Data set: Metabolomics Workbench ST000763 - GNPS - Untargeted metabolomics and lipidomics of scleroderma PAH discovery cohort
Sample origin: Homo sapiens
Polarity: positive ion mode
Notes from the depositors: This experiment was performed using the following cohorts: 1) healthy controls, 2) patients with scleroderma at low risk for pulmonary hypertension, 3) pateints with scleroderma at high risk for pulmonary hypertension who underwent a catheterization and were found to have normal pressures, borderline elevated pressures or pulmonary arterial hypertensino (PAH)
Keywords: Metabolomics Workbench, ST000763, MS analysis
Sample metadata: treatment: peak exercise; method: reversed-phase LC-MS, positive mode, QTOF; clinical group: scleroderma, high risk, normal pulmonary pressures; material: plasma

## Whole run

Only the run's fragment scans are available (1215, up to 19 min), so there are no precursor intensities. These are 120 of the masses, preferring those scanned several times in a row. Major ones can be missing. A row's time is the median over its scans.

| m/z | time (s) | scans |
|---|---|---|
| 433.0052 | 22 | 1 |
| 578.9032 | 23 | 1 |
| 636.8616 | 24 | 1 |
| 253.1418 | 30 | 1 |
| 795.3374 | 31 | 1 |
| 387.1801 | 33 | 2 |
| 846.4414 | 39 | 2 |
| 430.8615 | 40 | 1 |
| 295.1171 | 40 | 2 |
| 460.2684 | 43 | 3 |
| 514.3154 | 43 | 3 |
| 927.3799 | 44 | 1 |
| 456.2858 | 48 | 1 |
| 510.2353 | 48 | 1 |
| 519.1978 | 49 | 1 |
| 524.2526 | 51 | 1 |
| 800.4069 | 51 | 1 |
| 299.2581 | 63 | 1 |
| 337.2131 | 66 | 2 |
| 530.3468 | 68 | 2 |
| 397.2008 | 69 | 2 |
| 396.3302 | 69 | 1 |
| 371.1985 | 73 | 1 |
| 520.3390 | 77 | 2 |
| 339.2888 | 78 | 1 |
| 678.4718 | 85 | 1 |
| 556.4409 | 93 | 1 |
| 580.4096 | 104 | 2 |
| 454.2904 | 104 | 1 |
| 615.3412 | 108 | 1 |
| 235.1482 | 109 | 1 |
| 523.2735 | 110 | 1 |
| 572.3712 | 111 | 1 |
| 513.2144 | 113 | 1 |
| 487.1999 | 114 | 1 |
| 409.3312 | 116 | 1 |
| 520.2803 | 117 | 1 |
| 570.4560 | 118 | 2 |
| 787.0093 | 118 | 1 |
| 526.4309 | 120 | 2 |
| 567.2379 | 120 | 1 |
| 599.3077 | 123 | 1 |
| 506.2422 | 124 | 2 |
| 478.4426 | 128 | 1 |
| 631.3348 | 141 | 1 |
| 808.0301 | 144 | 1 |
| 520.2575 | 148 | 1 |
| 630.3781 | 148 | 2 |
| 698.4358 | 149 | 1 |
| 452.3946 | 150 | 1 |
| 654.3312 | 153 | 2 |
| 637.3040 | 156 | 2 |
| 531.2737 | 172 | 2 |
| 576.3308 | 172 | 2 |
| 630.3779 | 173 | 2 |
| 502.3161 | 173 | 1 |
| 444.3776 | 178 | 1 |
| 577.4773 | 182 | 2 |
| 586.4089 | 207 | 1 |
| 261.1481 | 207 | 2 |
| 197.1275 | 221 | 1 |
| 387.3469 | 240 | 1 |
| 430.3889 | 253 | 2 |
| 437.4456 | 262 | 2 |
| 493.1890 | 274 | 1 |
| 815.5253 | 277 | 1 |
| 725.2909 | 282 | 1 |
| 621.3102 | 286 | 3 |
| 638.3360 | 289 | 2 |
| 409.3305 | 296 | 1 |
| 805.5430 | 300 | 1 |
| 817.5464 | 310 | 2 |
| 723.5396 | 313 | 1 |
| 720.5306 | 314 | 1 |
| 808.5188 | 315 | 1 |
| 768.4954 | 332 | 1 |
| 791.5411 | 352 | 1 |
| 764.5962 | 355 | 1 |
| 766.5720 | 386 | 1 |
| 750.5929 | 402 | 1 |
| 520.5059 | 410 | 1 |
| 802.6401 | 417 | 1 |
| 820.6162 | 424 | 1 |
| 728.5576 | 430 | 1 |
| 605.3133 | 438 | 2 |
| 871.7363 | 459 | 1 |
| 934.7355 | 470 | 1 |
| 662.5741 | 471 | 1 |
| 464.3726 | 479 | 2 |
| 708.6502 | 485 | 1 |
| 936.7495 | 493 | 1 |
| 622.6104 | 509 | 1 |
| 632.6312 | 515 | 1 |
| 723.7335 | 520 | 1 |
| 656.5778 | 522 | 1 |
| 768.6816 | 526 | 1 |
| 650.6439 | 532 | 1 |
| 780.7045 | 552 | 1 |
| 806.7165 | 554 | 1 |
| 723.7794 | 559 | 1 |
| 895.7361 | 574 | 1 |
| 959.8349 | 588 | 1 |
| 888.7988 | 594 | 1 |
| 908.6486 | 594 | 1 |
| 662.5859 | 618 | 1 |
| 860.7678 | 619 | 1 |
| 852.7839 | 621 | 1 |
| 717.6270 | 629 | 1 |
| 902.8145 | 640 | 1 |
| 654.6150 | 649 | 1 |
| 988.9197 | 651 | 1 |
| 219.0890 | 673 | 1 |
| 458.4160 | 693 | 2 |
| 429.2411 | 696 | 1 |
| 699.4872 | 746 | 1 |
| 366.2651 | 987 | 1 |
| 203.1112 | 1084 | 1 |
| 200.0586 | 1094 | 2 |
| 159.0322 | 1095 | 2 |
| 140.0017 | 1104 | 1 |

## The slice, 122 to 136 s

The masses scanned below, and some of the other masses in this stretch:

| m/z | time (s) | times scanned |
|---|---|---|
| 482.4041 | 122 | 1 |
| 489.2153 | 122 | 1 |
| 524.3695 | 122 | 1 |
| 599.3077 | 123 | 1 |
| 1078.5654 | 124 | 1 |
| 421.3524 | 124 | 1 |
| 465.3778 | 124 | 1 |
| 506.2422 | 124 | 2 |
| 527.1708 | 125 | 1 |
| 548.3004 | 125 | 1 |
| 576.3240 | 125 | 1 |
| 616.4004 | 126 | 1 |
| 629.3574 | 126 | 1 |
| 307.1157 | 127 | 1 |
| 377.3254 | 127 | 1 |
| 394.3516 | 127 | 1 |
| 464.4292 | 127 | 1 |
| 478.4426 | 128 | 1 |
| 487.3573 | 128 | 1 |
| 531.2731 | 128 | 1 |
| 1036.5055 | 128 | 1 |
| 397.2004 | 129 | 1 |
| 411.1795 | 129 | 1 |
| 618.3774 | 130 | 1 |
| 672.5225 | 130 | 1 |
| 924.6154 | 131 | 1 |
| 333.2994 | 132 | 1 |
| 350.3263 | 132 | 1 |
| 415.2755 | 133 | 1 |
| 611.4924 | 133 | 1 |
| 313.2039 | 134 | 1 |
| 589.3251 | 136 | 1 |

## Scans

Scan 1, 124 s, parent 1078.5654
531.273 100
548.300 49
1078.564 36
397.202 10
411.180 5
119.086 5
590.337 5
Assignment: Best ion formula, uncertain: C66H80NO12+. This ion alone may not settle the call. Some main peaks are unassigned, so the spectrum may be mixed.

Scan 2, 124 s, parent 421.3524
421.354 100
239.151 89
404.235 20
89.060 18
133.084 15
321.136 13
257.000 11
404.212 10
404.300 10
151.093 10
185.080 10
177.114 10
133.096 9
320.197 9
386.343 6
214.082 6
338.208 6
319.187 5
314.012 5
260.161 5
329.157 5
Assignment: Best ion formula, uncertain: C23H49O6+. This scan alone may not settle the call.

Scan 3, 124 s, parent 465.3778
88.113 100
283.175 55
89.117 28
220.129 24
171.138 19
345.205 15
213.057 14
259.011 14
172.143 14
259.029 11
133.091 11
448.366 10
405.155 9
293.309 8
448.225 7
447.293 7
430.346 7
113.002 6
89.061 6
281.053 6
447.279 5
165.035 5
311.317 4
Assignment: Best ion formula, uncertain: C25H53O7+. This ion alone may not settle the call.

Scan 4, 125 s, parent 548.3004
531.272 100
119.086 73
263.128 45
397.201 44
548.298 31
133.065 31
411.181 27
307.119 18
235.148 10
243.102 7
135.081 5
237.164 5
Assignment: Ion C33H42NO6+, likely [M+NH4]+ of C33H38O6; structure open. Estimated probability 0.89.
Peak formulas, by exact mass:
- 119.086 C9H11+
- 133.065 C9H9O+
- 135.081 C9H11O+
- 235.148 C18H19+
- 237.164 C18H21+
- 243.102 C15H15O3+
- 263.128 C15H19O4+
- 307.119 C16H19O6+
- 397.201 C24H29O5+
- 411.181 C24H27O6+
- 531.272 C33H39O6+
- 548.298 precursor

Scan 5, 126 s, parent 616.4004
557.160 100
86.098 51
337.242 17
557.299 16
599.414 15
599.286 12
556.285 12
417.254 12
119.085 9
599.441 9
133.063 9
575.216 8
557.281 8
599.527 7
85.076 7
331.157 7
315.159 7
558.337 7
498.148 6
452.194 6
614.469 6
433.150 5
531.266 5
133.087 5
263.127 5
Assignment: Small ions: 119.085 C9H11+, 85.076 C4H9N2+. No confident formula. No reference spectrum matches.

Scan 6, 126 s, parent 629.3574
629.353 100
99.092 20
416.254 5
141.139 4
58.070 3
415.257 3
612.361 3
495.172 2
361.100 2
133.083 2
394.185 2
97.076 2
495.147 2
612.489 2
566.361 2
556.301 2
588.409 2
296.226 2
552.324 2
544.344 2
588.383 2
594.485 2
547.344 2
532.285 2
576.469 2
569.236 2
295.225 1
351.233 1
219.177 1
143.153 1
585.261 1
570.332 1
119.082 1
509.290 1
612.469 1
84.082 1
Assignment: Small ions: 141.139 C8H17N2+, 99.092 C5H11N2+, 97.076 C5H9N2+. No confident formula. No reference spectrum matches.

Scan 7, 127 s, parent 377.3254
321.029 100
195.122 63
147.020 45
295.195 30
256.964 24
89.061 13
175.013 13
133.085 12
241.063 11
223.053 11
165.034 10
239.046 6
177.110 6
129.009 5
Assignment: Best ion formula, uncertain: C21H45O5+.

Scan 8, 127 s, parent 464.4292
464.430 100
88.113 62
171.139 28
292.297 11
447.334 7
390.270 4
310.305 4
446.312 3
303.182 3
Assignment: Small ions: 171.139 C10H19O2+, 88.113 C5H14N+. No confident formula. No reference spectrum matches.

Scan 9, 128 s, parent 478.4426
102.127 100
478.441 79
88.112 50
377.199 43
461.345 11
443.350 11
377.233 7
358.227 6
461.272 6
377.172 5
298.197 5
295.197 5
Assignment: Small ions: 102.127 C6H16N+, 88.112 C5H14N+. No confident formula. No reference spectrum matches.

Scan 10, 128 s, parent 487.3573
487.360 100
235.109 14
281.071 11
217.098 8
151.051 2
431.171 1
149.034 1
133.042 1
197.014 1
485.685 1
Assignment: Best ion formula, uncertain: C25H52NaO7+. This ion alone may not settle the call.

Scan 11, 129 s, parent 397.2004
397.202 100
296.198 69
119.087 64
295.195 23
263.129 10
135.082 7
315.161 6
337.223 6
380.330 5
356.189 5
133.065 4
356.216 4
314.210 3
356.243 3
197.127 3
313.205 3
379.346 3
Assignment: The ion is C24H29O5+. This scan alone may not settle the call.

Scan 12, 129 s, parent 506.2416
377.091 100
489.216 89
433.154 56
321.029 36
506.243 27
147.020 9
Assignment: Ion C23H42NO7P2+, likely [M+NH4]+ of C23H38O7P2; structure open. Estimated probability 0.81.
Possible structures for C23H38O7P2 [M+NH4]+ (probability):
- 0.18 CC(C)(C)c1cc(C(C)(C)C)c(OP2OCC3(CO2)COP(=O)(O)OC3)c(C(C)(C)C)c1 (in silico)
- 0.82 none of these
Peak formulas, by exact mass:
- 147.020 C5H8O3P+
- 321.029 C11H15O7P2+
- 377.091 C15H23O7P2+
- 433.154 C19H31O7P2+
- 489.216 C23H39O7P2+
- 506.243 precursor

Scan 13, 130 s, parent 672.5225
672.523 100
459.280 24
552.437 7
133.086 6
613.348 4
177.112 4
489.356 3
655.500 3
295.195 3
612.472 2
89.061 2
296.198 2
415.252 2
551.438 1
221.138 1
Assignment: Ion C34H74NO11+, likely [M+NH4]+ of C34H70O11; structure open. Estimated probability 0.86. Likely class: Organooxygen compounds.
Possible structures for C34H70O11 [M+NH4]+ (probability):
- 0.35 CCCCCCCCCCCCCCOCCOCCOCCOCCOCCOCCOCCOCCOCCOCCO
- 0.05 CCCCCCCCCCCCC(C)OCCOCCOCCOCCOCCOCCOCCOCCOCCOCCO (in silico)
- 0.60 none of these
Peak formulas, by exact mass:
- 133.086 C6H13O3+
- 177.112 C8H17O4+
- 221.138 C10H21O5+
- 295.195 C20H25NO+•
- 459.280 C20H43O11+
- 552.437 C33H60O6+•
- 612.472 C31H66NO10+
- 655.500 C34H71O11+
- 672.523 precursor

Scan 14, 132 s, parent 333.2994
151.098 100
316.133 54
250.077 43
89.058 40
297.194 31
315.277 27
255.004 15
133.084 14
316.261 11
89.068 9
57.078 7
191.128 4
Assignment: The ion is C19H41O4+. This scan alone may not settle the call.

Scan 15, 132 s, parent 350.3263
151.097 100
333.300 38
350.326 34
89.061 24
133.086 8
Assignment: [M+NH4]+ of C19H40O4; a weak lead is 2-[2-(2-tridecoxyethoxy)ethoxy]ethanol, CCCCCCCCCCCCCOCCOCCOCCO or something close to it. Estimated probability 0.51. Likely class: Organooxygen compounds.
Peak formulas, by exact mass:
- 151.097 C6H15O4+
- 333.300 C19H41O4+
- 350.326 precursor

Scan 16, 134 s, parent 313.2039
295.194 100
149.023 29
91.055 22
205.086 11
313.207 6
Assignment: Precursor loses H2O to 295.194. Candidate ion formulas, none certain: C16H30N2O2P+, score 0.36. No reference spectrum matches.

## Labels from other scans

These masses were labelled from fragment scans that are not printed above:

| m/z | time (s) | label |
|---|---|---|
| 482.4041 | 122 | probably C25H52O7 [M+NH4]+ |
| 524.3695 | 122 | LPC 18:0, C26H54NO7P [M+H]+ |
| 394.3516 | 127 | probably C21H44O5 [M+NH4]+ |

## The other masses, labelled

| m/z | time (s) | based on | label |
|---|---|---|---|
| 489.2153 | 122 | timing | probably [M+H]+ of the molecule that gives 506.2422 (C23H38O7P2) |
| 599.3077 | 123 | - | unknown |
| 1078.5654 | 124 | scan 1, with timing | probably [2M+NH4]+ of the molecule that gives 548.3004 (C33H38O6) |
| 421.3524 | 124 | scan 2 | tentatively C23H49O6+ |
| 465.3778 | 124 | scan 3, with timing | probably [M+H]+ of the molecule that gives 482.4041 (C25H52O7) |
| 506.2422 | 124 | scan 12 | probably C23H38O7P2 [M+NH4]+ |
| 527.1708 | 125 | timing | probably [M+K]+ of the molecule that gives 506.2422 (C23H38O7P2) |
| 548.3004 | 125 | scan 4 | probably C33H38O6 [M+NH4]+ |
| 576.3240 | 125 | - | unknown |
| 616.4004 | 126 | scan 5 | unknown |
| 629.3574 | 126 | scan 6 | unknown |
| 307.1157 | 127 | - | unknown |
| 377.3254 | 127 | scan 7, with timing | probably [M+H]+ of the molecule that gives 394.3516 (C21H44O5) |
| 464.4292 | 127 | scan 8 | unknown |
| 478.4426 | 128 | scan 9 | unknown |
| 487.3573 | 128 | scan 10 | tentatively C25H52NaO7+ |
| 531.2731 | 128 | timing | probably [M+H]+ of the molecule that gives 548.3004 (C33H38O6) |
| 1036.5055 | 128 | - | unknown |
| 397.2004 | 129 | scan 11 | probably C24H29O5+ |
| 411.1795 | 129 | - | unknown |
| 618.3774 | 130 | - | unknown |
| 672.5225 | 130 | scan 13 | probably C34H70O11 [M+NH4]+ |
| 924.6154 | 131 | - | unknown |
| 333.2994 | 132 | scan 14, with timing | probably [M+H]+ of the molecule that gives 350.3263 (tentatively 2-[2-(2-tridecoxyethoxy)ethoxy]ethanol or an isomer), usually a lab contaminant |
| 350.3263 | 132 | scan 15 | tentatively 2-[2-(2-tridecoxyethoxy)ethoxy]ethanol or an isomer, C19H40O4 [M+NH4]+, usually a lab contaminant |
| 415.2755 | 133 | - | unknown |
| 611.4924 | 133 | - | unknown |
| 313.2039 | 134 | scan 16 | unknown |
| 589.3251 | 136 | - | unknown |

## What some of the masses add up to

- At 122 s, 2 masses probably come from one molecule, C25H52O7: 482.4041 [M+NH4]+ and 465.3778 [M+H]+.
- At 124 s, 3 masses probably come from one molecule, C23H38O7P2: 506.2422 [M+NH4]+, 489.2153 [M+H]+ and 527.1708 [M+K]+.
- At 125 s, 3 masses probably come from one molecule, C33H38O6: 548.3004 [M+NH4]+, 531.2731 [M+H]+ and 1078.5654 [2M+NH4]+.
- At 127 s, 2 masses probably come from one molecule, C21H44O5: 394.3516 [M+NH4]+ and 377.3254 [M+H]+.
- At 132 s, 2 masses probably come from one molecule, tentatively 2-[2-(2-tridecoxyethoxy)ethoxy]ethanol or an isomer (C19H40O4), usually a lab contaminant: 350.3263 [M+NH4]+ and 333.2994 [M+H]+.